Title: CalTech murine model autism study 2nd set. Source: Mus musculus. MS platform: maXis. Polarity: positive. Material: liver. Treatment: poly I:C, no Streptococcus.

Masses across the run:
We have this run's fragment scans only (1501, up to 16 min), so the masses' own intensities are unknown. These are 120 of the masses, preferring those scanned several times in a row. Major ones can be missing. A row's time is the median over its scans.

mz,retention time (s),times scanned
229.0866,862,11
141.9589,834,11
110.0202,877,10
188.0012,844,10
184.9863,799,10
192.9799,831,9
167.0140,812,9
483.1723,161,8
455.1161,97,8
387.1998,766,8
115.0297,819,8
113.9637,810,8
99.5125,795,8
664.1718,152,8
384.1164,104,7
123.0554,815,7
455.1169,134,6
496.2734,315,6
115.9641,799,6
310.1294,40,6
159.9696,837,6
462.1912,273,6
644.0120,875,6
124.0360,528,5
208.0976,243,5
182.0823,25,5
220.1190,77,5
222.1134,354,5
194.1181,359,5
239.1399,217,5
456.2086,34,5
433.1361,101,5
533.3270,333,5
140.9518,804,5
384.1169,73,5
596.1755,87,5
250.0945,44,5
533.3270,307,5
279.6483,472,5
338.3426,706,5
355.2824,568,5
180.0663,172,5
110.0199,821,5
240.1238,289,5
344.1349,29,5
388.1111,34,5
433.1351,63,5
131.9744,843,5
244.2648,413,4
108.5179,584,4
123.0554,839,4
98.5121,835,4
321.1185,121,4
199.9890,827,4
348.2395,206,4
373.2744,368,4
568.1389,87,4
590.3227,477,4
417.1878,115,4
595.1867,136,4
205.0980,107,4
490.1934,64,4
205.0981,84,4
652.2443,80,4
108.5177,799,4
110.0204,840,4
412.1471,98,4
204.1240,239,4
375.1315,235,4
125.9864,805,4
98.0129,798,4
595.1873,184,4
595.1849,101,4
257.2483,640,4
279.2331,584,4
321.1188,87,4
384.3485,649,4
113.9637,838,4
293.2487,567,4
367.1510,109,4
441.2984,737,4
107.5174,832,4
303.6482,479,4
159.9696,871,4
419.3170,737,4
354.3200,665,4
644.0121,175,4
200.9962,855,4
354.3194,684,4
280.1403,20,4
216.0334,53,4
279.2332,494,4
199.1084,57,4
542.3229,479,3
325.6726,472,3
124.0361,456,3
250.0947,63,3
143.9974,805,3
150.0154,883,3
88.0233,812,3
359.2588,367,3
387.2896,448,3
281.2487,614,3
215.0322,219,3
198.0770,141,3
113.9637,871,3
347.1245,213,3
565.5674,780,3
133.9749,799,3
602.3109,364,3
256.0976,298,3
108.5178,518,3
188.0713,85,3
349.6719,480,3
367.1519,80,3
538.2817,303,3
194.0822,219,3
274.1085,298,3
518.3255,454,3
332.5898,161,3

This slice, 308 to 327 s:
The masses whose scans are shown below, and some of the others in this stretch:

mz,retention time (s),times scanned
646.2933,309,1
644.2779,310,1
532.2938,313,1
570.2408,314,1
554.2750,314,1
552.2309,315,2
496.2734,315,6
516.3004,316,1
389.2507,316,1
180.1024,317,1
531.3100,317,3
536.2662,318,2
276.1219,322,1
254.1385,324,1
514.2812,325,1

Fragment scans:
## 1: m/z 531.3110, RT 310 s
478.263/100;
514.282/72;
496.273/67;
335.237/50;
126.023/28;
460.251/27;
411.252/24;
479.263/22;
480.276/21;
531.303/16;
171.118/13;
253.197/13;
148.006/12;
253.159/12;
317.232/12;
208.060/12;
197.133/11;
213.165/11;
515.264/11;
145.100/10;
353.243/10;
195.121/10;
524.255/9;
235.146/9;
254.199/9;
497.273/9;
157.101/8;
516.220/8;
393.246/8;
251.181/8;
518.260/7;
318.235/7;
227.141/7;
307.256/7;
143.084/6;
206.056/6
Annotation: Likely formula C26H43NO7S ([M+NH4]+, ion C26H47N2O7S+). (p = 0.91).
Fragment ions: 126.023 = C2H8NO3S+ | 148.006 = C4H6NO3S+ | 157.101 = C12H13+ | 171.118 = C13H15+ | 195.121 = C12H19S+ | 197.133 = C15H17+ | 208.060 = C10H10NO4+ | 213.165 = C16H21+ | 227.141 = C11H19N2O3+ | 235.146 = C13H19N2O2+ | 353.243 = C19H33N2O4+ | 460.251 = C26H38NO4S+ | 478.263 = C26H40NO5S+ | 496.273 = C26H42NO6S+ | 514.282 = C26H44NO7S+
Ranked candidates for C26H43NO7S [M+NH4]+: 19% 7-oxo-taurodeoxycholate, CC(CCC(=O)NCCS(=O)(=O)O)C1CCC2C3C(=O)CC4CC(O)CCC4(C)C3CC(O)C12C | 81% none of these

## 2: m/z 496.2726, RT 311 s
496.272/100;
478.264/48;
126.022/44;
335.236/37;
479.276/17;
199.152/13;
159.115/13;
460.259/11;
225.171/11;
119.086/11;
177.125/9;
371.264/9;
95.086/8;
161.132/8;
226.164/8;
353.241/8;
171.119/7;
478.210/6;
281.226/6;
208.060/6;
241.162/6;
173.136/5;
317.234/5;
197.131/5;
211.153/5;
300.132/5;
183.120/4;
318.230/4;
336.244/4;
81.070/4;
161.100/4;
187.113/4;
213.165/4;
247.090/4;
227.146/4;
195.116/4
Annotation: Composition C26H42NO6S+; not identified further. (p = 0.98).
Fragment ions: 81.070 = C6H9+ | 95.086 = C7H11+ | 119.086 = C9H11+ | 126.022 = C2H8NO3S+ | 161.100 = C8H17OS+ | 161.132 = C12H17+ | 173.136 = C10H21S+ | 183.120 = C11H19S+ | 187.113 = C13H15O+ | 197.131 = C15H17+ | 199.152 = C12H23S+ | 208.060 = C10H10NO4+ | 211.153 = C13H23S+ | 213.165 = C16H21+ | 226.164 = C13H24NS+ | 227.146 = C13H23OS+ | 241.162 = C14H25OS+ | 281.226 = C21H29+ | 317.234 = C17H33O5+ | 318.230 = C16H32NO5+ | 335.236 = C24H31O+ | 353.241 = C20H35NO2S+• | 371.264 = C21H39O3S+ | 478.264 = C26H40NO5S+ | 496.272 = C26H42NO6S+ (precursor)

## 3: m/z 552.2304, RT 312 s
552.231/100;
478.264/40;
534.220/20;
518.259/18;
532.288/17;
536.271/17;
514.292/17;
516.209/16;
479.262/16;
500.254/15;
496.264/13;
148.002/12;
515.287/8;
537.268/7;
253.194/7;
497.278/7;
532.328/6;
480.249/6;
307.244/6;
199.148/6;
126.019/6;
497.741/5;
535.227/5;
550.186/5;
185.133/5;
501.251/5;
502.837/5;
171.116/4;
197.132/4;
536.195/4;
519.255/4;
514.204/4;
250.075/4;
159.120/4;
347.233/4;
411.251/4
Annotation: Neutral losses: H2O to 534.220, 2 H2O to 516.209. Small ions: 126.019 C5H4NO3+. Formula: undetermined. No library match.

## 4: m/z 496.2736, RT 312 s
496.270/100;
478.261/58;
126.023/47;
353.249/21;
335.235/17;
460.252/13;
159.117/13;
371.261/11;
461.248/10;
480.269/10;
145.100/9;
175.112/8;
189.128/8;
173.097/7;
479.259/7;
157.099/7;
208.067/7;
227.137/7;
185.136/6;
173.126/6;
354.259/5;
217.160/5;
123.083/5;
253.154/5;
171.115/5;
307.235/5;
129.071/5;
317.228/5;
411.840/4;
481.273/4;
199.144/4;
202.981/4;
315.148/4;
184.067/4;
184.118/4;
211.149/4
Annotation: Composition C26H42NO6S+; not identified further. (p = 1.00).
Fragment ions: 126.023 = C2H8NO3S+ | 129.071 = C10H9+ | 145.100 = C11H13+ | 159.117 = C12H15+ | 173.097 = C12H13O+ | 175.112 = C12H15O+ | 185.136 = C11H21S+ | 189.128 = C13H17O+ | 211.149 = C16H19+ | 217.160 = C15H21O+ | 460.252 = C26H38NO4S+ | 478.261 = C26H40NO5S+ | 496.270 = C26H42NO6S+ (precursor)

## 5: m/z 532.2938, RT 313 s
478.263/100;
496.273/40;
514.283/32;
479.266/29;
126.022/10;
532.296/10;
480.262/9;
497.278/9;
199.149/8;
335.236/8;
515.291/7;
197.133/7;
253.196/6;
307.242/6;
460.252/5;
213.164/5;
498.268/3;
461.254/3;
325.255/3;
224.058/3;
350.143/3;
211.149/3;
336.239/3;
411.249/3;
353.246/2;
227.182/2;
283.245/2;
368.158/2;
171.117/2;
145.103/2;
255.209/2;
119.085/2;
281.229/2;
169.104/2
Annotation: [M+H]+ of C26H45NO8S; a weak lead is CC(CC(O)C(=O)NCCS(=O)(=O)O)C1CCC2C3C(O)CC4CC(O)CCC4(C)C3CC(O)C12C or something close to it. (p = 0.51).
Fragment ions: 126.022 = C2H8NO3S+ | 197.133 = C15H17+ | 199.149 = C15H19+ | 213.164 = C16H21+ | 253.196 = C19H25+ | 307.242 = C23H31+ | 335.236 = C24H31O+ | 460.252 = C26H38NO4S+ | 478.263 = C26H40NO5S+ | 480.262 = C22H42NO8S+ | 496.273 = C26H42NO6S+ | 514.283 = C26H44NO7S+ | 532.296 = C26H46NO8S+ (precursor)
Ranked candidates for C26H45NO8S [M+H]+: 20% CC(CC(O)C(=O)NCCS(=O)(=O)O)C1CCC2C3C(O)CC4CC(O)CCC4(C)C3CC(O)C12C | 3% CC(CC(O)C(=O)NCCS(=O)(=O)O)C1CC(O)C2C3C(O)CC4CC(O)CCC4(C)C3CCC12C | 77% none of these

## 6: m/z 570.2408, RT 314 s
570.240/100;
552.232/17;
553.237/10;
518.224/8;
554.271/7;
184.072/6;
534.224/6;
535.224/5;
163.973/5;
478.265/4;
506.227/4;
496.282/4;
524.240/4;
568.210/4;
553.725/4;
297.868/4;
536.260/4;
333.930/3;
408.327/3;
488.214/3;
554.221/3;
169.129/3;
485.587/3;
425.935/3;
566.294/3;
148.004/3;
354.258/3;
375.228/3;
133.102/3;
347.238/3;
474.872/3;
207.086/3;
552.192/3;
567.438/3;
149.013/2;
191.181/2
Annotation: Neutral losses: H2O to 552.232, CH2O2 + H2O to 506.227. Small ions: 133.102 C10H13+. Tentative formulas, best first: C30H37FN3O5S+, score 0.10. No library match.

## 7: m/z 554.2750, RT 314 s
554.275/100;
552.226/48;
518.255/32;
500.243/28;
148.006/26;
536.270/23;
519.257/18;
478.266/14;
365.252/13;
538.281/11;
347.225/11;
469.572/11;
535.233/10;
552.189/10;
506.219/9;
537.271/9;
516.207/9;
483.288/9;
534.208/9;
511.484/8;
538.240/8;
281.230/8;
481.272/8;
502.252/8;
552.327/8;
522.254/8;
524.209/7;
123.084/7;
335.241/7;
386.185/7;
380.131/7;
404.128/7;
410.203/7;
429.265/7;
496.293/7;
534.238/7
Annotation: Appears at about the same time as scan 5, and the two masses fit one molecule, C26H45NO8S, as [M+H]+ there and [M+Na]+ here. So this ion is probably C26H45NNaO8S+.
Fragment ions: 148.006 = C4H6NO3S+ | 281.230 = C18H33S+ | 380.131 = C16H23NNaO8+ | 386.185 = C15H32NO8S+ | 410.203 = C21H32NO5S+ | 478.266 = C26H40NO5S+ | 496.293 = C26H42NO8+ | 502.252 = C24H40NO8S+ | 522.254 = C25H41NNaO7S+ | 536.270 = C26H43NNaO7S+ | 554.275 = C26H45NNaO8S+ (precursor)

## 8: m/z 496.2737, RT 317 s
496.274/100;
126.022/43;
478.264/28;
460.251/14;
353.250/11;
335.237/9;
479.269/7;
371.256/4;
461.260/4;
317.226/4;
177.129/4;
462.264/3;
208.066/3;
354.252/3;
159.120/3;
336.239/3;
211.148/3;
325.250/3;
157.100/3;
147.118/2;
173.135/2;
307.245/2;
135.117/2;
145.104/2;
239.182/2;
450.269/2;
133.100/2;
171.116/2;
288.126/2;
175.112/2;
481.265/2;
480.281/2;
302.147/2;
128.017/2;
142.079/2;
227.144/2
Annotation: Elutes with scan 5, and the two masses fit one molecule, C26H45NO8S, as [M+H]+ there and [M+H-2H2O]+ here. The ion is then C26H42NO6S+.
Fragment ions: 126.022 = C2H8NO3S+ | 135.117 = C10H15+ | 145.104 = C8H17S+ | 147.118 = C11H15+ | 157.100 = C12H13+ | 159.120 = C9H19S+ | 171.116 = C13H15+ | 175.112 = C12H15O+ | 177.129 = C12H17O+ | 211.148 = C16H19+ | 239.182 = C15H27S+ | 288.126 = C13H22NO4S+ | 317.226 = C24H29+ | 335.237 = C24H31O+ | 371.256 = C24H35O3+ | 450.269 = C25H40NO4S+ | 460.251 = C26H38NO4S+ | 478.264 = C26H40NO5S+ | 496.274 = C26H42NO6S+ (precursor)

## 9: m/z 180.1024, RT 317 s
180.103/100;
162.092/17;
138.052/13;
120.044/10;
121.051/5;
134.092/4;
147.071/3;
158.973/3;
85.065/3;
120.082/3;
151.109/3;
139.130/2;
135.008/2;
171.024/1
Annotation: Likely formula C10H13NO2 ([M+H]+, ion C10H14NO2+). This scan alone may not settle the call. (p = 0.89).
Fragment ions: 85.065 = C5H9O+ | 120.044 = C7H6NO+ | 120.082 = C8H10N+ | 162.092 = C10H12NO+ | 180.103 = C10H14NO2+ (precursor)

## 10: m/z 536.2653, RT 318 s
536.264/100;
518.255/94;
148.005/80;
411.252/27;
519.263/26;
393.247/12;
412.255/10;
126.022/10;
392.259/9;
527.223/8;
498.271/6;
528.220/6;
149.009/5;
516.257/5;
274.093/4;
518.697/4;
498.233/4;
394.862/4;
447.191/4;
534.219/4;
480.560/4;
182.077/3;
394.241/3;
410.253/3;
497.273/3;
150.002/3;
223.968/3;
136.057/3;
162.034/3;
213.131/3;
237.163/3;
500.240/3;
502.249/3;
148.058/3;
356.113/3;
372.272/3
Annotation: Elutes with scan 1, and the two masses fit one molecule, C26H43NO7S, as [M+NH4]+ there and [M+Na]+ here. [M+Na]+ of C26H43NO7S; a weak lead is CC(CCC(=O)NCCS(=O)(=O)O)C1CCC2C3C(O)CC4CC(O)CCC4(C)C3CC(=O)C12C or something close to it. (p = 0.60).
Fragment ions: 126.022 = C2H8NO3S+ | 148.005 = C2H7NNaO3S+ | 274.093 = C11H16NO7+ | 518.255 = C26H41NNaO6S+ | 519.263 = C26H42NNaO6S+• | 536.264 = C26H43NNaO7S+ (precursor)

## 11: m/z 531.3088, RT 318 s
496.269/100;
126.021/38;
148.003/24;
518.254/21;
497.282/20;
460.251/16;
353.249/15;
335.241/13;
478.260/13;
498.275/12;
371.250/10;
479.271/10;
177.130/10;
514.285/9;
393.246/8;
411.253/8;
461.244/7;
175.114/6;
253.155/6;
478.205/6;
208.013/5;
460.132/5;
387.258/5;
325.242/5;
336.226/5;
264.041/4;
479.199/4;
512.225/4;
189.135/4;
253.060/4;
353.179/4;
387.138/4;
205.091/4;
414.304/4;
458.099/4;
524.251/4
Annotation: Elutes with scan 10, and together they fit one molecule, C26H43NO7S, as [M+Na]+ there and [M+NH4]+ here. So this ion is probably C26H47N2O7S+.
Fragment ions: 175.114 = C9H19OS+ | 177.130 = C9H21OS+ | 253.155 = C13H21N2O3+ | 335.241 = C21H35OS+ | 353.179 = C19H29O4S+ | 387.258 = C21H39O4S+ | 393.246 = C23H37O3S+ | 411.253 = C18H39N2O6S+ | 460.251 = C26H38NO4S+ | 478.260 = C26H40NO5S+ | 479.271 = C26H41NO5S+• | 497.282 = C26H43NO6S+• | 514.285 = C26H44NO7S+
Ranked candidates for C26H43NO7S [M+NH4]+: 12% CC(CCC(=O)NCCS(=O)(=O)O)C1CCC2C3C(=O)C(O)C4CC(O)CCC4(C)C3CCC12C (in silico) | 4% 7-oxo-taurodeoxycholate, CC(CCC(=O)NCCS(=O)(=O)O)C1CCC2C3C(=O)CC4CC(O)CCC4(C)C3CC(O)C12C | 84% none of these

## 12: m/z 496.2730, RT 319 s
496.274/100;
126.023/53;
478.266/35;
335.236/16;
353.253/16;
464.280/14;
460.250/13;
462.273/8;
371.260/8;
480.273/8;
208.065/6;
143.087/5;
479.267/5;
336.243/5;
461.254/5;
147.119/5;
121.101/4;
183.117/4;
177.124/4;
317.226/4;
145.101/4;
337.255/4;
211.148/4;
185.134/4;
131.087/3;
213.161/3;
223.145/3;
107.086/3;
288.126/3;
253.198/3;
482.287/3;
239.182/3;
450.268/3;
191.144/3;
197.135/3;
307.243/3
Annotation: Appears at about the same time as scan 5, and the two masses fit one molecule, C26H45NO8S, as [M+H]+ there and [M+H-2H2O]+ here. That would make the ion C26H42NO6S+.
Fragment ions: 107.086 = C8H11+ | 121.101 = C9H13+ | 126.023 = C2H8NO3S+ | 131.087 = C10H11+ | 145.101 = C11H13+ | 183.117 = C14H15+ | 185.134 = C14H17+ | 191.144 = C13H19O+ | 197.135 = C12H21S+ | 208.065 = C7H14NO4S+ | 211.148 = C16H19+ | 253.198 = C16H29S+ | 288.126 = C13H22NO4S+ | 307.243 = C23H31+ | 317.226 = C24H29+ | 335.236 = C24H31O+ | 353.253 = C21H37O2S+ | 450.268 = C25H40NO4S+ | 460.250 = C26H38NO4S+ | 478.266 = C26H40NO5S+ | 496.274 = C26H42NO6S+ (precursor)

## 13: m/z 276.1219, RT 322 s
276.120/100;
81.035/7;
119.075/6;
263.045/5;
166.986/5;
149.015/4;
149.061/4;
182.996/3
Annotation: Ion formula probably C13H19NNaO4+. Another ion of the same compound would help confirm this.

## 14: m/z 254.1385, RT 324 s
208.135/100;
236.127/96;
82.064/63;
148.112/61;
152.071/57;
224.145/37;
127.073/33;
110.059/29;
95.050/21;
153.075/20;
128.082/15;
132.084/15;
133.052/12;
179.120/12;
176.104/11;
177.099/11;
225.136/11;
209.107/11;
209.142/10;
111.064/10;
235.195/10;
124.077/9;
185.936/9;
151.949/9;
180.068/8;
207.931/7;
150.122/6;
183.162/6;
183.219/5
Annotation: Likely formula C13H19NO4 ([M+H]+, ion C13H20NO4+). (p = 0.85).
Fragment ions: 82.064 = C5H8N+ | 95.050 = C6H7O+ | 110.059 = C6H8NO+ | 124.077 = C7H10NO+ | 133.052 = C8H7NO+• | 148.112 = C10H14N+ | 152.071 = C8H10NO2+ | 208.135 = C12H18NO2+ | 209.142 = C12H19NO2+• | 225.136 = C12H19NO3+• | 236.127 = C13H18NO3+

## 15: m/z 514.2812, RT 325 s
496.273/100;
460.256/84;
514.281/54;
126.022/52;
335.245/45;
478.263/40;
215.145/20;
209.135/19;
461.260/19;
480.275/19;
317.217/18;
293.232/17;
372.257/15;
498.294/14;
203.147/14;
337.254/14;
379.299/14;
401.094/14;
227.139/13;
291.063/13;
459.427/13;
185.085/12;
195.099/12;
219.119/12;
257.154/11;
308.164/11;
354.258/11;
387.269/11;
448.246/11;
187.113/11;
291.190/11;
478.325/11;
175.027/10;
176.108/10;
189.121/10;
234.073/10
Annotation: Likely formula C26H43NO7S ([M+H]+, ion C26H44NO7S+). (p = 0.75). Likely class: Steroids and steroid derivatives. This scan alone may not settle the call.
Fragment ions: 126.022 = C2H8NO3S+ | 175.027 = C9H5NO3+• | 176.108 = C11H14NO+ | 185.085 = C12H11NO+• | 187.113 = C13H15O+ | 203.147 = C11H23OS+ | 209.135 = C13H21S+ | 215.145 = C15H19O+ | 219.119 = C14H19S+ | 257.154 = C17H21O2+ | 335.245 = C17H35O6+ | 337.254 = C24H33O+ | 460.256 = C26H38NO4S+ | 478.263 = C26H40NO5S+ | 496.273 = C26H42NO6S+ | 514.281 = C26H44NO7S+ (precursor)
Ranked candidates for C26H43NO7S [M+H]+: 9% CC(CCC(=O)NCCS(=O)(=O)O)C1CCC2C3C(=O)C(O)C4CC(O)CCC4(C)C3CCC12C (in silico) | 7% 7-oxo-taurodeoxycholate, CC(CCC(=O)NCCS(=O)(=O)O)C1CCC2C3C(=O)CC4CC(O)CCC4(C)C3CC(O)C12C | 84% none of these

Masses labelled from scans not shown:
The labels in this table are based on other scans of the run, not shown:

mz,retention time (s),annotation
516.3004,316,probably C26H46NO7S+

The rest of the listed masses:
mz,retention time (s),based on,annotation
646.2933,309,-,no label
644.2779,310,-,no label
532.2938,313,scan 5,"tentatively CC(CC(O)C(=O)NCCS(=O)(=O)O)C1CCC2C3C(O)CC4CC(O)CCC4(C)C3CC(O)C12C or an isomer, C26H45NO8S [M+H]+"
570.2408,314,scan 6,no label
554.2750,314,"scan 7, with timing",probably [M+Na]+ of the molecule that gives 532.2938 (C26H45NO8S)
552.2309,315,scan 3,no label
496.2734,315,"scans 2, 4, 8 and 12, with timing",probably [M+H-2H2O]+ of the molecule that gives 532.2938 (C26H45NO8S)
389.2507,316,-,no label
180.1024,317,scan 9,probably C10H13NO2 [M+H]+
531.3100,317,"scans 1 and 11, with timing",probably [M+NH4]+ of the molecule that gives 536.2662 (C26H43NO7S)
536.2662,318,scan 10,"tentatively CC(CCC(=O)NCCS(=O)(=O)O)C1CCC2C3C(O)CC4CC(O)CCC4(C)C3CC(=O)C12C or an isomer, C26H43NO7S [M+Na]+"
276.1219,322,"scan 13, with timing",probably [M+Na]+ of the molecule that gives 254.1385 (C13H19NO4)
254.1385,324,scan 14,probably C13H19NO4 [M+H]+
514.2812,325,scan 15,probably C26H43NO7S [M+H]+

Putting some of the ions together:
- At 313 s, 3 masses probably come from one molecule, tentatively CC(CC(O)C(=O)NCCS(=O)(=O)O)C1CCC2C3C(O)CC4CC(O)CCC4(C)C3CC(O)C12C or an isomer (C26H45NO8S): 532.2938 [M+H]+, 554.2750 [M+Na]+ and 496.2734 [M+H-2H2O]+.
- At 318 s, 2 masses probably come from one molecule, tentatively CC(CCC(=O)NCCS(=O)(=O)O)C1CCC2C3C(O)CC4CC(O)CCC4(C)C3CC(=O)C12C or an isomer (C26H43NO7S): 536.2662 [M+Na]+ and 531.3100 [M+NH4]+.
- At 324 s, 2 masses probably come from one molecule, C13H19NO4: 254.1385 [M+H]+ and 276.1219 [M+Na]+.